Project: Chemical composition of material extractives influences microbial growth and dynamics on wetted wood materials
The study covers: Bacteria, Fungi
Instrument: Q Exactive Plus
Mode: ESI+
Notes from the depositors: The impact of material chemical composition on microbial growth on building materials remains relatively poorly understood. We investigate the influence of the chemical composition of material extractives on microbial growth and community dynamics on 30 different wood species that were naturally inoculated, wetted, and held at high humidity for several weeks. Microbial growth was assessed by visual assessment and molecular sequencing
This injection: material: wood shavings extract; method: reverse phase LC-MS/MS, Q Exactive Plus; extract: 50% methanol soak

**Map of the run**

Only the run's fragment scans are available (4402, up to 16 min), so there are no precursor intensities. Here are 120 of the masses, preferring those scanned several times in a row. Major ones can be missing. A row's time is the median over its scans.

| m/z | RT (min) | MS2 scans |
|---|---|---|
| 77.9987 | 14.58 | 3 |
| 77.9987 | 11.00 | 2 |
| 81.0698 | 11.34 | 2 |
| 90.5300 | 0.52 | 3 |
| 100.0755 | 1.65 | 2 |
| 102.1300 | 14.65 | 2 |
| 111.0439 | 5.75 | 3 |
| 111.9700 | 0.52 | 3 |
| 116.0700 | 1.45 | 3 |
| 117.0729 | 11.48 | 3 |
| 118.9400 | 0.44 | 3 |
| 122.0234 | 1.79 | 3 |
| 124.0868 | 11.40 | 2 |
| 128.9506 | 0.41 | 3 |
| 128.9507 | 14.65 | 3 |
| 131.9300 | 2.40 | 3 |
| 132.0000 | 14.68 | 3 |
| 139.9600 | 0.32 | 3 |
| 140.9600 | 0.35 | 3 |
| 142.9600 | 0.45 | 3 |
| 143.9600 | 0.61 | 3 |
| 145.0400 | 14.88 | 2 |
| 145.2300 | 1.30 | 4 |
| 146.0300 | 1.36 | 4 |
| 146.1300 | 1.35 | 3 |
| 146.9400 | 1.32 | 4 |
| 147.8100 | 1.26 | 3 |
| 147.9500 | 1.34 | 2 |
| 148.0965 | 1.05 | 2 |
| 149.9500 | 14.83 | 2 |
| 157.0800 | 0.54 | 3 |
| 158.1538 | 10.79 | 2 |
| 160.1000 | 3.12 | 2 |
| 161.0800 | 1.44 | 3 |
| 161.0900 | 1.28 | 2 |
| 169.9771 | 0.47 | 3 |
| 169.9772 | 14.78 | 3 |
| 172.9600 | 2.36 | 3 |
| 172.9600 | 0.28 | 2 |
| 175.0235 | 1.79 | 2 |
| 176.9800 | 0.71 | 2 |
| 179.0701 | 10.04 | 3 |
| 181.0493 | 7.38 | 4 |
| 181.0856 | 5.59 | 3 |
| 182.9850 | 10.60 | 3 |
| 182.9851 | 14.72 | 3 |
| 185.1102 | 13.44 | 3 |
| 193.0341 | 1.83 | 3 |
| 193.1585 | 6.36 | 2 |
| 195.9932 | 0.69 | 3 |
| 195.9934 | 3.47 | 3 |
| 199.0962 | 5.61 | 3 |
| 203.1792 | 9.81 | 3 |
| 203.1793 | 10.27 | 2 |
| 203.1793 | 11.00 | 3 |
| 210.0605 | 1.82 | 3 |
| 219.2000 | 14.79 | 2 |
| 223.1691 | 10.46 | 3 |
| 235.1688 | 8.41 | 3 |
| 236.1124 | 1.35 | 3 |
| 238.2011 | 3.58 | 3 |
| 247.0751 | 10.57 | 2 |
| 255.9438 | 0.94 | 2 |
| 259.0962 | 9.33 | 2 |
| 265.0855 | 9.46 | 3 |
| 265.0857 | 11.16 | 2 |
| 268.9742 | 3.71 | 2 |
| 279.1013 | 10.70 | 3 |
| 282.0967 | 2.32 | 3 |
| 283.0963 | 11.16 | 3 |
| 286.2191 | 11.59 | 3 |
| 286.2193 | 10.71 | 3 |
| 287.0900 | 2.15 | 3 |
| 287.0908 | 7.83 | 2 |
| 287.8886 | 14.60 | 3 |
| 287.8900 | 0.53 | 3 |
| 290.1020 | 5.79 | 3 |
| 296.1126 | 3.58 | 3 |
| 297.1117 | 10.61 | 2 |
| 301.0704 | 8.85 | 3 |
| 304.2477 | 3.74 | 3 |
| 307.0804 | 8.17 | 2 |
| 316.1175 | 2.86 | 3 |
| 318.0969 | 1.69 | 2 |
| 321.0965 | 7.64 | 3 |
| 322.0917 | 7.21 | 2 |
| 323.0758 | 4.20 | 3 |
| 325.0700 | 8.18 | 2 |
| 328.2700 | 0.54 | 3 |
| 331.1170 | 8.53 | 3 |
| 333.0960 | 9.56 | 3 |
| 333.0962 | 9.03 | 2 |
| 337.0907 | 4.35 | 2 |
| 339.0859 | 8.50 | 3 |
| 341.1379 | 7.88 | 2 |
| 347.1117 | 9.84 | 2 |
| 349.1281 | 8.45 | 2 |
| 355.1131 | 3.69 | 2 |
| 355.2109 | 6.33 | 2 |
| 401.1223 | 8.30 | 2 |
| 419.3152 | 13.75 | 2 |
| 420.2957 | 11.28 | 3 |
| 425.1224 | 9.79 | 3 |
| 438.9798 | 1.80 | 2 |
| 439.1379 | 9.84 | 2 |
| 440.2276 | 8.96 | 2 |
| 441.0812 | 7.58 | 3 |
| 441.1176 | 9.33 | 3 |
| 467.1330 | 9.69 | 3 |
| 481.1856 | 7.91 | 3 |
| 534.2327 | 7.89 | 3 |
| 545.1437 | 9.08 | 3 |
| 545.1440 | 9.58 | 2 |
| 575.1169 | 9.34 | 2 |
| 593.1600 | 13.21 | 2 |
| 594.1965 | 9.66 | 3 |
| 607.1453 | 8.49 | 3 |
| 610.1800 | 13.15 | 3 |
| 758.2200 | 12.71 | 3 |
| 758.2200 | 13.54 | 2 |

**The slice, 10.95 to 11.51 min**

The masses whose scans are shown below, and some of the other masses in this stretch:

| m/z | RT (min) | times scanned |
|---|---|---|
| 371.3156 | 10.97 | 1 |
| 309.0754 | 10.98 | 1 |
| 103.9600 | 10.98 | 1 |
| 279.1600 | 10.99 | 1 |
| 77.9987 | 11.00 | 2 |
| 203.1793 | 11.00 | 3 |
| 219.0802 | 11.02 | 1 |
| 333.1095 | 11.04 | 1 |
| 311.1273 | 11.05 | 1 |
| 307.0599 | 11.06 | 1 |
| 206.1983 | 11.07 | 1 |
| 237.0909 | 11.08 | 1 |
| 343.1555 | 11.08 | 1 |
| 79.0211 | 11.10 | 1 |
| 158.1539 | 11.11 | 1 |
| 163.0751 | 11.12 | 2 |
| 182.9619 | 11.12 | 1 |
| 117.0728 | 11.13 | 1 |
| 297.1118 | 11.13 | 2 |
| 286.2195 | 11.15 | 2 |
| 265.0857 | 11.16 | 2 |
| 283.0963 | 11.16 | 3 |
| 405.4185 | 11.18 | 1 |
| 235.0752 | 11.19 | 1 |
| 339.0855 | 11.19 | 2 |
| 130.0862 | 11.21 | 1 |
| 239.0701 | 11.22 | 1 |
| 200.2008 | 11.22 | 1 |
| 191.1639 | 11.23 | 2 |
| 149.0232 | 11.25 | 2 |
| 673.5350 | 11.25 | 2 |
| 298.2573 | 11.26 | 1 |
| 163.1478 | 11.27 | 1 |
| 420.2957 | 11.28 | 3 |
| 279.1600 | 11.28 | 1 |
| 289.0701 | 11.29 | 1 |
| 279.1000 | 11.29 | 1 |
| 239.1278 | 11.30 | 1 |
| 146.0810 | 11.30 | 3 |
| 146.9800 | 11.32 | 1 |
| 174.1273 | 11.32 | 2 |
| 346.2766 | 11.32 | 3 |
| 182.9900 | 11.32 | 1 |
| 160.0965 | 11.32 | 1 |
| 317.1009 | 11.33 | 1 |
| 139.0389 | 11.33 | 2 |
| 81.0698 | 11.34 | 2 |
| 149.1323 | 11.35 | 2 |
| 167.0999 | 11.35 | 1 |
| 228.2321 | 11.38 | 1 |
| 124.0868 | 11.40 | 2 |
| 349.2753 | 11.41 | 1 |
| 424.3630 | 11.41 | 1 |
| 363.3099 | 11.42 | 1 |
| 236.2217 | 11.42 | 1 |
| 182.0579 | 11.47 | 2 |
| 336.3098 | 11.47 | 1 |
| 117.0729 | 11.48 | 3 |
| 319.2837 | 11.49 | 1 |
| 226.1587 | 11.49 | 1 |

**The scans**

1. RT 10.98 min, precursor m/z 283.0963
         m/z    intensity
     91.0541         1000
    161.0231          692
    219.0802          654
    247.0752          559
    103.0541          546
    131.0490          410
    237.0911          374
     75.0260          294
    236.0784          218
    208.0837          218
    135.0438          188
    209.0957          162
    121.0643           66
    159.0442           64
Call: The ion is C17H15O4+. Estimated probability 1.00.
Assigned peaks:
  91.0541 = C7H7+
  103.0541 = C8H7+
  121.0643 = C8H9O+
  131.0490 = C9H7O+
  135.0438 = C8H7O2+
  159.0442 = C10H7O2+
  161.0231 = C9H5O3+
  209.0957 = C15H13O+ (C2H2O3 lost)
  219.0802 = C16H11O+ (CH2O2 + H2O lost)
  237.0911 = C16H13O2+ (CH2O2 lost)
  247.0752 = C17H11O2+ (2 H2O lost)

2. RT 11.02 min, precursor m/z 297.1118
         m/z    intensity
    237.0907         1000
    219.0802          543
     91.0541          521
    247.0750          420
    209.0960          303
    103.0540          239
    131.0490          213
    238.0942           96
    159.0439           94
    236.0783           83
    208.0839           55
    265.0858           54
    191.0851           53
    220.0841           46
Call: Likely formula C18H16O4 ([M+H]+, ion C18H17O4+). Estimated probability 0.96.
Assigned peaks:
  91.0541 = C7H7+
  103.0540 = C8H7+
  131.0490 = C9H7O+
  159.0439 = C10H7O2+
  191.0851 = C15H11+
  209.0960 = C15H13O+ (C3H4O3 lost)
  219.0802 = C16H11O+ (C2H6O3 lost)
  237.0907 = C16H13O2+ (C2H4O2 lost)
  247.0750 = C17H11O2+
  265.0858 = C17H13O3+ (CH4O lost)

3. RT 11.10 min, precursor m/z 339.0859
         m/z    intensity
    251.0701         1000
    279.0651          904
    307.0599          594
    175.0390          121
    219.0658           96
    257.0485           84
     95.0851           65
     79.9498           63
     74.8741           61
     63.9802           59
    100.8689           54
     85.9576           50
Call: Likely formula C19H14O6 ([M+H]+, ion C19H15O6+). Estimated probability 0.89.
Assigned peaks:
  175.0390 = C10H7O3+
  219.0658 = C12H11O4+
  251.0701 = C16H11O3+ (C3H4O3 lost)
  279.0651 = C17H11O4+ (C2H4O2 lost)
  307.0599 = C18H11O5+ (CH4O lost)
Candidates for C19H14O6 [M+H]+, with the chance of each:
  COC1(Cc2ccc3c(c2)OCO3)Oc2c(ccc3occc23)C1=O (0.15)
  COC(=O)C(=C1OC(=O)C(c2ccc(O)cc2)=C1O)c1ccccc1 (0.03)
  other (0.82)

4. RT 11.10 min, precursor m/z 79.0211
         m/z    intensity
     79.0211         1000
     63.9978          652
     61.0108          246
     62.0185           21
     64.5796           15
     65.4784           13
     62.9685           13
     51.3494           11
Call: Likely Dimethyl sulfoxide, C[S+](C)[O-] or a close isomer (C2H6OS, [M+H]+). Estimated probability 0.87.
Assigned peaks:
  61.0108 = C2H5S+ (H2O lost)
  79.0211 = C2H7OS+ precursor
Candidates for C2H6OS [M+H]+, with the chance of each:
  Dimethyl sulfoxide, C[S+](C)[O-] (0.45)
  other (0.55)

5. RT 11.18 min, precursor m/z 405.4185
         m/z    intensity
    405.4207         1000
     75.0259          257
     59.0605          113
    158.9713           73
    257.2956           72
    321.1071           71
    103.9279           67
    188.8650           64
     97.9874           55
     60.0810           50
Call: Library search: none. No formula scored well. Fragments with one fitting formula: 60.0810 C3H10N+, 59.0605 C2H7N2+.

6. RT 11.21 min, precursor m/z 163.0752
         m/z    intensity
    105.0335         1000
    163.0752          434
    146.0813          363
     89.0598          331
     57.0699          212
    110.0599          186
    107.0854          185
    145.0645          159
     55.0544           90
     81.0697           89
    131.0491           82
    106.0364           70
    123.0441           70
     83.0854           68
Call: Likely formula C10H10O2 ([M+H]+, ion C10H11O2+). Estimated probability 0.89.
Assigned peaks:
  55.0544 = C4H7+
  81.0697 = C6H9+ (C4H2O2 lost)
  105.0335 = C7H5O+ (C3H6O lost)
  107.0854 = C8H11+ (C2O2 lost)
  123.0441 = C7H7O2+ (C3H4 lost)
  131.0491 = C9H7O+ (CH4O lost)
  145.0645 = C10H9O+ (H2O lost)
  163.0752 = C10H11O2+ precursor
Candidates for C10H10O2 [M+H]+, with the chance of each:
  Allyl benzoate, C=CCOC(=O)c1ccccc1 (0.15)
  Benzoylacetone, CC(=O)CC(=O)c1ccccc1 (0.15)
  2,3-dihydro-1,6-benzodioxocine, C1=COc2ccccc2OCC1 (0.10)
  other (0.60)

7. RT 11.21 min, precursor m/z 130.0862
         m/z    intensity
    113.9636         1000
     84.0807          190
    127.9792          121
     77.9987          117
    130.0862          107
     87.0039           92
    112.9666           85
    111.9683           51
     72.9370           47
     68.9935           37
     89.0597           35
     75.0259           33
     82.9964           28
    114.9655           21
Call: Likely formula C6H11NO2 ([M+H]+, ion C6H12NO2+). Some main peaks are unassigned, so the spectrum may be mixed.

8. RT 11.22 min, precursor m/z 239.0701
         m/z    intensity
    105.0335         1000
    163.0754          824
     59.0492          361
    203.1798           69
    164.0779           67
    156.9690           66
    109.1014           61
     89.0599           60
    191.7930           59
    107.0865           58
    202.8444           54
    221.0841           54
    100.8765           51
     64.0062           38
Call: The ion is C15H11O3+.

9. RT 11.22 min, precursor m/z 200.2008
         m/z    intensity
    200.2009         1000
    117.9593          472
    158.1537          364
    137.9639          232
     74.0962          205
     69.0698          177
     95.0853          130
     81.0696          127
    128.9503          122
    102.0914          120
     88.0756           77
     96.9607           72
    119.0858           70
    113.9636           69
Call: Likely formula C12H25NO ([M+H]+, ion C12H26NO+). Estimated probability 0.73.
Assigned peaks:
  69.0698 = C5H9+
  74.0962 = C4H12N+
  81.0696 = C6H9+
  88.0756 = C4H10NO+
  95.0853 = C7H11+
  102.0914 = C5H12NO+ (C7H14 lost)
  158.1537 = C9H20NO+ (C3H6 lost)
  200.2009 = C12H26NO+ precursor
Candidates for C12H25NO [M+H]+, with the chance of each:
  N,N-diethyloctanamide, CCCCCCCC(=O)N(CC)CC (0.10)
  Dodecanamide, CCCCCCCCCCCC(N)=O (0.05)
  other (0.85)

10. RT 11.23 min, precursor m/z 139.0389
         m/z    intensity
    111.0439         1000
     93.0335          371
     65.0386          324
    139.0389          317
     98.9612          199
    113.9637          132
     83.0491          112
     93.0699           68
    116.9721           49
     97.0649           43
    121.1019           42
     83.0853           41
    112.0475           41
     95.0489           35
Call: Tentatively 3,4-Dihydroxybenzaldehyde, O=Cc1ccc(O)c(O)c1 (C7H6O3, [M+H]+). Estimated probability 0.59.
Assigned peaks:
  65.0386 = C5H5+ (C2H2O3 lost)
  83.0491 = C5H7O+ (C2O2 lost)
  93.0335 = C6H5O+ (CH2O2 lost)
  111.0439 = C6H7O2+ (CO lost)
  139.0389 = C7H7O3+ precursor
Candidates for C7H6O3 [M+H]+, with the chance of each:
  3,4-Dihydroxybenzaldehyde, O=Cc1ccc(O)c(O)c1 (0.59)
  2,3-Dihydroxybenzaldehyde, O=Cc1cccc(O)c1O (0.06)
  2,5-Dihydroxybenzaldehyde, O=Cc1cc(O)ccc1O (0.04)
  other (0.31)

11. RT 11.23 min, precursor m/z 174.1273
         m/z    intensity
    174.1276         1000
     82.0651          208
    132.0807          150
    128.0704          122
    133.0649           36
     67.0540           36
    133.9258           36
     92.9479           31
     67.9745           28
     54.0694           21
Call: The ion is C12H16N+. Estimated probability 0.99.
Assigned peaks:
  67.0540 = C5H7+
  82.0651 = C5H8N+ (C7H8 lost)
  132.0807 = C9H10N+ (C3H6 lost)
  174.1276 = C12H16N+ precursor

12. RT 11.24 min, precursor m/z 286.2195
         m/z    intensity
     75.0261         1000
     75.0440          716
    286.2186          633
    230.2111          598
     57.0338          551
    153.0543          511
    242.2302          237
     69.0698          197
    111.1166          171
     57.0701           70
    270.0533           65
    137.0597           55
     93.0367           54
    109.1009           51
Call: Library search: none. No formula scored well. Neutral losses: CO2 to 242.2302. Fragments with one fitting formula: 111.1166 C8H15+, 109.1009 C8H13+, 75.0440 C3H7O2+, 69.0698 C5H9+, 57.0701 C4H9+, 57.0338 C3H5O+.

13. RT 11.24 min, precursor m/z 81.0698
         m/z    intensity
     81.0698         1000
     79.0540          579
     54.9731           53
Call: The ion is C6H9+. May be an in-source fragment.

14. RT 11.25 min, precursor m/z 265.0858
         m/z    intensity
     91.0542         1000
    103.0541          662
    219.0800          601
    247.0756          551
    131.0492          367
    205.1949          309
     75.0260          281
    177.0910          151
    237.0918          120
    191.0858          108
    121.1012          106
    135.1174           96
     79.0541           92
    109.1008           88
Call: The ion is C17H13O3+. Estimated probability 1.00.
Assigned peaks:
  79.0541 = C6H7+
  91.0542 = C7H7+
  103.0541 = C8H7+
  131.0492 = C9H7O+
  191.0858 = C15H11+ (C2H2O3 lost)
  219.0800 = C16H11O+ (CH2O2 lost)
  247.0756 = C17H11O2+ (H2O lost)

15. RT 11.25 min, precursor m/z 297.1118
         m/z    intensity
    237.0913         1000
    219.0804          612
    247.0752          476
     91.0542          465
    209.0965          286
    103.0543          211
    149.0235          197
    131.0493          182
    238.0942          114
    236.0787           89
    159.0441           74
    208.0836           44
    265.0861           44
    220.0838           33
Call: The ion is C18H17O4+. Estimated probability 1.00.
Assigned peaks:
  91.0542 = C7H7+
  103.0543 = C8H7+
  131.0493 = C9H7O+
  149.0235 = C8H5O3+
  159.0441 = C10H7O2+
  209.0965 = C15H13O+ (C3H4O3 lost)
  219.0804 = C16H11O+ (C2H6O3 lost)
  237.0913 = C16H13O2+ (C2H4O2 lost)
  247.0752 = C17H11O2+
  265.0861 = C17H13O3+ (CH4O lost)

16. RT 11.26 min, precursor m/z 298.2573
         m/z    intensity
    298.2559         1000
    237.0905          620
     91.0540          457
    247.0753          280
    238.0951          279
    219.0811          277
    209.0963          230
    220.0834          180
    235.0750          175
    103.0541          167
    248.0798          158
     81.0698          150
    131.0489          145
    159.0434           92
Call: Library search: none. No formula scored well. Fragments with one fitting formula: 91.0540 C7H7+, 81.0698 C6H9+.

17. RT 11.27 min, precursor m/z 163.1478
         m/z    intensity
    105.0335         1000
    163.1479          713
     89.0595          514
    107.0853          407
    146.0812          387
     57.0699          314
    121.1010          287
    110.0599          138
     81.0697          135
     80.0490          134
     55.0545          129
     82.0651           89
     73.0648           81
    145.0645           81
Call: Tentative composition C12H19+. This spectrum alone may not be enough to confirm it.

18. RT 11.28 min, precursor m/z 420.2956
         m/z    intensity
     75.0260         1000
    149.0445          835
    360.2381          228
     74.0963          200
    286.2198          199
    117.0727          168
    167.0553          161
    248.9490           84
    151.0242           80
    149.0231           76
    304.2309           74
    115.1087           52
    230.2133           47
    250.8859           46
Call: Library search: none. No formula scored well. Fragments with one fitting formula: 149.0445 C5H9O5+, 74.0963 C4H12N+.

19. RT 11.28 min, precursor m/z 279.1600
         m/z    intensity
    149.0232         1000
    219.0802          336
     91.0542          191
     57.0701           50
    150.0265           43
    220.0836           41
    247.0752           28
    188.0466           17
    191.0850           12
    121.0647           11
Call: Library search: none. No formula scored well. Fragments with one fitting formula: 91.0542 C7H7+, 57.0701 C4H9+.

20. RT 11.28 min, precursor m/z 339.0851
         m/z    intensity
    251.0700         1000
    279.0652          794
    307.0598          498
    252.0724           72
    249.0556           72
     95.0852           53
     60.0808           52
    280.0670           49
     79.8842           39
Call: Likely formula C19H14O6 ([M+H]+, ion C19H15O6+). Estimated probability 0.91.
Assigned peaks:
  251.0700 = C16H11O3+ (C3H4O3 lost)
  279.0652 = C17H11O4+ (C2H4O2 lost)
  307.0598 = C18H11O5+ (CH4O lost)
Candidates for C19H14O6 [M+H]+, with the chance of each:
  COC1(Cc2ccc3c(c2)OCO3)Oc2c(ccc3occc23)C1=O (0.15)
  COC(=O)C(=C1OC(=O)C(c2ccc(O)cc2)=C1O)c1ccccc1 (0.03)
  other (0.82)

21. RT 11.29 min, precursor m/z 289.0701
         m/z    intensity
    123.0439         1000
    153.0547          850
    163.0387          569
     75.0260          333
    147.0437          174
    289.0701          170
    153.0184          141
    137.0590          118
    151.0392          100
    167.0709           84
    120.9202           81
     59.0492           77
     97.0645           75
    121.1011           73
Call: Likely formula C15H12O6 ([M+H]+, ion C15H13O6+). Estimated probability 0.95.
Assigned peaks:
  59.0492 = C3H7O+
  123.0439 = C7H7O2+
  137.0590 = C8H9O2+
  147.0437 = C9H7O2+
  151.0392 = C8H7O3+
  153.0184 = C7H5O4+
  153.0547 = C8H9O3+
  163.0387 = C9H7O3+
  289.0701 = C15H13O6+ precursor
Candidates for C15H12O6 [M+H]+, with the chance of each:
  O=C1c2cc(O)cc(O)c2OCC1c1ccc(O)c(O)c1 (0.17)
  Oc1ccc2c(c1)OC1c3cc(O)c(O)cc3OC2C1O (0.10)
  Oc1ccc2c(c1)OC1c3c(O)cc(O)cc3OC2C1O (0.09)
  Eriodictyol, O=C1CC(c2ccc(O)c(O)c2)Oc2cc(O)cc(O)c21 (0.04)
  other (0.60)

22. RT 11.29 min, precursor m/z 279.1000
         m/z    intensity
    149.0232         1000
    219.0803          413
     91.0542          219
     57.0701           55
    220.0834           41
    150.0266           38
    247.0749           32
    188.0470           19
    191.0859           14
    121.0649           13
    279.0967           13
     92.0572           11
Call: The ion is C18H15O3+. Estimated probability 0.99.
Assigned peaks:
  91.0542 = C7H7+
  149.0232 = C8H5O3+
  219.0803 = C16H11O+ (C2H4O2 lost)

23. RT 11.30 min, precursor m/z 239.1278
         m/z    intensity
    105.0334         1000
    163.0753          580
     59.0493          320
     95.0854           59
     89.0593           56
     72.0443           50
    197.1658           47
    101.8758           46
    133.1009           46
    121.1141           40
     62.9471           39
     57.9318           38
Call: Likely formula C13H18O4 ([M+H]+, ion C13H19O4+). Estimated probability 0.97.
Assigned peaks:
  59.0493 = C3H7O+
  89.0593 = C4H9O2+
  95.0854 = C7H11+
  105.0334 = C7H5O+
  133.1009 = C10H13+
  163.0753 = C10H11O2+ (C3H8O2 lost)
Candidates for C13H18O4 [M+H]+, with the chance of each:
  2-[2-(2-methoxyethoxy)ethoxy]-1-phenylethanone, COCCOCCOCC(=O)c1ccccc1 (0.14)
  1-(2-hydroxypropoxy)propan-2-yl benzoate, CC(O)COCC(C)OC(=O)c1ccccc1 (0.09)
  other (0.77)

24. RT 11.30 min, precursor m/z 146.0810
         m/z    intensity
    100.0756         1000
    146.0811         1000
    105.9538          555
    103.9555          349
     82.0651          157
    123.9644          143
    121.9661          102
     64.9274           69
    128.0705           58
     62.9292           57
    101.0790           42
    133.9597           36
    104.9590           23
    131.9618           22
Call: Likely formula C6H11NO3 ([M+H]+, ion C6H12NO3+). Estimated probability 0.96. Likely class: Carboxylic acids and derivatives.
Assigned peaks:
  82.0651 = C5H8N+ (CH2O2 + H2O lost)
  100.0756 = C5H10NO+ (CH2O2 lost)
  128.0705 = C6H10NO2+ (H2O lost)
  146.0811 = C6H12NO3+ precursor
Candidates for C6H11NO3 [M+H]+, with the chance of each:
  CN1CC(O)CC1C(=O)O (0.04)
  O=C(O)C1CCC(O)CN1 (0.04)
  O=C(O)C1CC(O)CCN1 (0.03)
  other (0.89)

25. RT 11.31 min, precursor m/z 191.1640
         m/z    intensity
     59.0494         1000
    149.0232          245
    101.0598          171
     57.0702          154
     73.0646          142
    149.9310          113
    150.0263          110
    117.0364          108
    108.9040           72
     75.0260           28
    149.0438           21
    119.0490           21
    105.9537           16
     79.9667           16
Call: Likely formula C10H22O3 ([M+H]+, ion C10H23O3+). Estimated probability 0.97. Likely class: Organooxygen compounds.
Assigned peaks:
  57.0702 = C4H9+
  59.0494 = C3H7O+
  73.0646 = C4H9O+
  101.0598 = C5H9O2+
Candidates for C10H22O3 [M+H]+, with the chance of each:
  1-(1-butoxypropan-2-yloxy)propan-2-ol, CCCCOCC(C)OCC(C)O (0.17)
  3-(3-butoxypropoxy)propan-1-ol, CCCCOCCCOCCCO (in silico) (0.03)
  other (0.80)

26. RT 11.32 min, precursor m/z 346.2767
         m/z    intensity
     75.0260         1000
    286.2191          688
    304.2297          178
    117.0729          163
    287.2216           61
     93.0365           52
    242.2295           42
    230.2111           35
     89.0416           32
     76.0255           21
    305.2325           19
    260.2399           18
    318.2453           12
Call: Formula C19H39NO2S ([M+H]+), rings plus double bonds: 1. No structure assigned.
Assigned peaks:
  75.0260 = C3H7S+
  93.0365 = C3H9OS+
  117.0729 = C6H13S+
  286.2191 = C16H32NOS+ (C3H8O lost)
  304.2297 = C16H34NO2S+ (C3H6 lost)

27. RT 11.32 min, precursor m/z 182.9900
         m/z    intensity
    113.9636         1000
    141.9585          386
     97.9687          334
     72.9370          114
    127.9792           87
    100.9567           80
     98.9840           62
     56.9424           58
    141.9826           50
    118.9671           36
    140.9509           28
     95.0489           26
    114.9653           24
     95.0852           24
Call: Reads as inorganic or metal-containing ion. Estimated probability 0.80.

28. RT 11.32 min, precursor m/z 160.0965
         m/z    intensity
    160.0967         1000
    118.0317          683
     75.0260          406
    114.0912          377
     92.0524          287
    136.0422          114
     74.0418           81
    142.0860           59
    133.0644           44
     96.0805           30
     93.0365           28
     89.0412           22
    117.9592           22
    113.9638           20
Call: Likely formula C7H13NO3 ([M+H]+, ion C7H14NO3+). Some main peaks are unassigned, so the spectrum may be mixed.

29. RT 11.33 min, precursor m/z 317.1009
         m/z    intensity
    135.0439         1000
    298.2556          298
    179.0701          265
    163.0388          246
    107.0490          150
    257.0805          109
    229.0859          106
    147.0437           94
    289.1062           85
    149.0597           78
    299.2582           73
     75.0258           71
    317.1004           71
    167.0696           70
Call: Likely formula C17H16O6 ([M+H]+, ion C17H17O6+). Estimated probability 0.91.
Assigned peaks:
  107.0490 = C7H7O+
  135.0439 = C8H7O2+
  147.0437 = C9H7O2+
  149.0597 = C9H9O2+
  163.0388 = C9H7O3+
  167.0696 = C9H11O3+
  179.0701 = C10H11O3+
  229.0859 = C14H13O3+ (C3H4O3 lost)
  257.0805 = C15H13O4+ (C2H4O2 lost)
  289.1062 = C16H17O5+ (CO lost)
  317.1004 = C17H17O6+ precursor
Candidates for C17H16O6 [M+H]+, with the chance of each:
  COc1cc(C2COc3cc(O)ccc3C2=O)cc(OC)c1O (0.10)
  violanone, COc1ccc(C2COc3cc(O)ccc3C2=O)c(OC)c1O (0.09)
  COc1cc(C2COc3cc(O)ccc3C2=O)cc(O)c1OC (in silico) (0.08)
  other (0.73)

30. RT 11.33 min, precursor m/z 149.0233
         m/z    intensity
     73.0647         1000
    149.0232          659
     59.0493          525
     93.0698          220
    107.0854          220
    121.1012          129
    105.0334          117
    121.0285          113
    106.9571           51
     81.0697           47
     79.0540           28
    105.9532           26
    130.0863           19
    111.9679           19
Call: Tentative composition C8H5O3+. A better scan would help confirm this. Some main peaks are unassigned, so the spectrum may be mixed.

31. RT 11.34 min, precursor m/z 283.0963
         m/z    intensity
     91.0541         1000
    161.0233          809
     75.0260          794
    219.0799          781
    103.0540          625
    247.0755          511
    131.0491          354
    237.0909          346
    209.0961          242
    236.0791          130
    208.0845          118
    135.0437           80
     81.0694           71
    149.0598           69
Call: Likely formula C17H14O4 ([M+H]+, ion C17H15O4+). Estimated probability 0.98.
Assigned peaks:
  81.0694 = C6H9+
  91.0541 = C7H7+
  103.0540 = C8H7+
  131.0491 = C9H7O+
  135.0437 = C8H7O2+
  149.0598 = C9H9O2+
  161.0233 = C9H5O3+
  209.0961 = C15H13O+ (C2H2O3 lost)
  219.0799 = C16H11O+ (CH2O2 + H2O lost)
  237.0909 = C16H13O2+ (CH2O2 lost)
  247.0755 = C17H11O2+ (2 H2O lost)
Candidates for C17H14O4 [M+H]+, with the chance of each:
  Castillene E, O=C(c1ccc2occc2c1O)C(O)Cc1ccccc1 (0.31)
  O=C(c1ccc2occc2c1O)C(CO)c1ccccc1 (in silico) (0.04)
  other (0.65)

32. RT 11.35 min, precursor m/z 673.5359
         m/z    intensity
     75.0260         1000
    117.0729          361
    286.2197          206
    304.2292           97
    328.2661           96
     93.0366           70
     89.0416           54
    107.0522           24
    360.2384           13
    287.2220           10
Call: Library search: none. Tentative formulas, best first: C38H77N2O3S2+, score 0.11.

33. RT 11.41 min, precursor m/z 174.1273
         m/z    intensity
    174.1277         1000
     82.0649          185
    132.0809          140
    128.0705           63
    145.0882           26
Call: The ion is C12H16N+. Estimated probability 0.99.
Assigned peaks:
  82.0649 = C5H8N+ (C7H8 lost)
  132.0809 = C9H10N+ (C3H6 lost)
  145.0882 = C10H11N+•
  174.1277 = C12H16N+ precursor

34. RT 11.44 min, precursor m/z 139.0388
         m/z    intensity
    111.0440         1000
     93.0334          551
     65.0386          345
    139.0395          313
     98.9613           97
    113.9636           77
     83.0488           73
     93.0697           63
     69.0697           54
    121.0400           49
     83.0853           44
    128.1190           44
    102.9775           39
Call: Tentatively 3,4-Dihydroxybenzaldehyde, O=Cc1ccc(O)c(O)c1 (C7H6O3, [M+H]+). Estimated probability 0.58.
Assigned peaks:
  65.0386 = C5H5+ (C2H2O3 lost)
  83.0488 = C5H7O+ (C2O2 lost)
  93.0334 = C6H5O+ (CH2O2 lost)
  111.0440 = C6H7O2+ (CO lost)
  139.0395 = C7H7O3+ precursor
Candidates for C7H6O3 [M+H]+, with the chance of each:
  3,4-Dihydroxybenzaldehyde, O=Cc1ccc(O)c(O)c1 (0.58)
  2,3-Dihydroxybenzaldehyde, O=Cc1cccc(O)c1O (0.06)
  2,5-Dihydroxybenzaldehyde, O=Cc1cc(O)ccc1O (0.04)
  other (0.32)

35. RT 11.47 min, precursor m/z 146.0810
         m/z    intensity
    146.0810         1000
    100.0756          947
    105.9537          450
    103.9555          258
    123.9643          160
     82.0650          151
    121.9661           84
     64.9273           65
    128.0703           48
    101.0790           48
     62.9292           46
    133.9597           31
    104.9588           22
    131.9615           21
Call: Tentative composition C6H12NO3+. Estimated probability 0.64. Likely class: Carboxylic acids and derivatives.
Assigned peaks:
  82.0650 = C5H8N+ (CH2O2 + H2O lost)
  100.0756 = C5H10NO+ (CH2O2 lost)
  128.0703 = C6H10NO2+ (H2O lost)
  146.0810 = C6H12NO3+ precursor
Candidates for C6H11NO3 [M+H]+, with the chance of each:
  O=C(O)C1CCC(O)CN1 (0.09)
  CN1CC(O)CC1C(=O)O (0.08)
  other (0.83)

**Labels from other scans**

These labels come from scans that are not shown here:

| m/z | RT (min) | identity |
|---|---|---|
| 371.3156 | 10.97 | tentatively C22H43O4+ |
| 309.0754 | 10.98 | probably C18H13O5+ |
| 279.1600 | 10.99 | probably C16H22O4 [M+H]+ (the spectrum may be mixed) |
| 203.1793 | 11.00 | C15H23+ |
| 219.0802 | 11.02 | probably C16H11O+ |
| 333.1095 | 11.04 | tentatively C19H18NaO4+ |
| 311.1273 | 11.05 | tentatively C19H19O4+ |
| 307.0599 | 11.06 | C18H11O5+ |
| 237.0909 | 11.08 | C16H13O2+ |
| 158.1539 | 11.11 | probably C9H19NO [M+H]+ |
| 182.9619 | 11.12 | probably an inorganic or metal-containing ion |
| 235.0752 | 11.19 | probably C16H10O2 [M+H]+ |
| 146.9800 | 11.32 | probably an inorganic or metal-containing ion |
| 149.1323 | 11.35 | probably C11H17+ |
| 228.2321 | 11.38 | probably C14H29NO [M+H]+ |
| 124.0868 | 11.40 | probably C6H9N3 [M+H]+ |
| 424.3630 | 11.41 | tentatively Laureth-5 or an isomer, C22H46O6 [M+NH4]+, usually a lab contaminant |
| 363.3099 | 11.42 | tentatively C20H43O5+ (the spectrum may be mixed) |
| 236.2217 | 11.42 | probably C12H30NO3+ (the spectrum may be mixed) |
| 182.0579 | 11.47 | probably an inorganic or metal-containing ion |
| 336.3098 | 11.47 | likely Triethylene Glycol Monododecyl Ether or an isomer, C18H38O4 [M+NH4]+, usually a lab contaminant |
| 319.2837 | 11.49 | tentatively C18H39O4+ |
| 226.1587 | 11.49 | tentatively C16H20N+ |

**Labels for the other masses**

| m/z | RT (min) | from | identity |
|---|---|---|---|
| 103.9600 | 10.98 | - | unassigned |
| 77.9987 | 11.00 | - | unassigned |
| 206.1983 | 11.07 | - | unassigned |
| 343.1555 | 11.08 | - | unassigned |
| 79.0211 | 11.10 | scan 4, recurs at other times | likely Dimethyl sulfoxide or an isomer, C2H6OS [M+H]+, usually a lab contaminant (perhaps background, or a peak's tail) |
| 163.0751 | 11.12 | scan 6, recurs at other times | probably C10H10O2 [M+H]+ (perhaps background, or a peak's tail) |
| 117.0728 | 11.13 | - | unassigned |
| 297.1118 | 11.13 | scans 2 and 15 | probably C18H16O4 [M+H]+ |
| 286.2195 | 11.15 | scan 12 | unassigned |
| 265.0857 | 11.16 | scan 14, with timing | probably [M+H-H2O]+ of the molecule that gives 283.0963 (C17H14O4) |
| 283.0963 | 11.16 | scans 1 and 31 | probably C17H14O4 [M+H]+ |
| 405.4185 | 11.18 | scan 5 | unassigned |
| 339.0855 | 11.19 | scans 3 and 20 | probably C19H14O6 [M+H]+ |
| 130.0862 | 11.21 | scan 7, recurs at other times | probably C6H11NO2 [M+H]+ (the spectrum may be mixed) (perhaps background, or a peak's tail) |
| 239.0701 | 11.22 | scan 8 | probably C15H11O3+ |
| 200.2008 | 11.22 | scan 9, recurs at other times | probably C12H25NO [M+H]+ (perhaps background, or a peak's tail) |
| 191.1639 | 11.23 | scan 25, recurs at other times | probably C10H22O3 [M+H]+ (perhaps background, or a peak's tail) |
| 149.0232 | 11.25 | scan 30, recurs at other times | tentatively C8H5O3+ (the spectrum may be mixed) (perhaps background, or a peak's tail) |
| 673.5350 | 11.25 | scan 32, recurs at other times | unassigned (perhaps background, or a peak's tail) |
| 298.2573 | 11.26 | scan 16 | unassigned |
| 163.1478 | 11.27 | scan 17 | tentatively C12H19+ |
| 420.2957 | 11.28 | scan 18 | unassigned |
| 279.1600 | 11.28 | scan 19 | unassigned |
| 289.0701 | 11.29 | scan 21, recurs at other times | probably C15H12O6 [M+H]+ (perhaps background, or a peak's tail) |
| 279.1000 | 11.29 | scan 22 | C18H15O3+ |
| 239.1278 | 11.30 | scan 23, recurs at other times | probably C13H18O4 [M+H]+ (perhaps background, or a peak's tail) |
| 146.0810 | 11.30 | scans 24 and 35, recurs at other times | probably C6H11NO3 [M+H]+ (perhaps background, or a peak's tail) |
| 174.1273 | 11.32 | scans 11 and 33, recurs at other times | C12H16N+ (perhaps background, or a peak's tail) |
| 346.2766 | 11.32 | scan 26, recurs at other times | probably C19H39NO2S [M+H]+ (perhaps background, or a peak's tail) |
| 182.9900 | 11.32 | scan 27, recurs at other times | probably an inorganic or metal-containing ion (perhaps background, or a peak's tail) |
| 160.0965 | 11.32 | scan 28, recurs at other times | probably C7H13NO3 [M+H]+ (the spectrum may be mixed) (perhaps background, or a peak's tail) |
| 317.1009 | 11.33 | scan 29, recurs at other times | probably C17H16O6 [M+H]+ (perhaps background, or a peak's tail) |
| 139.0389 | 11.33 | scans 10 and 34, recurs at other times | tentatively 3,4-Dihydroxybenzaldehyde, C7H6O3 [M+H]+ (perhaps background, or a peak's tail) |
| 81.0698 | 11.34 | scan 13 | probably C6H9+ |
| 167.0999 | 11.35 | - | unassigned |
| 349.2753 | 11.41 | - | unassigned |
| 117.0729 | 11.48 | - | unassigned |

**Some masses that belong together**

- At 11.16 min, 2 masses probably come from one molecule, C17H14O4: 283.0963 [M+H]+ and 265.0857 [M+H-H2O]+.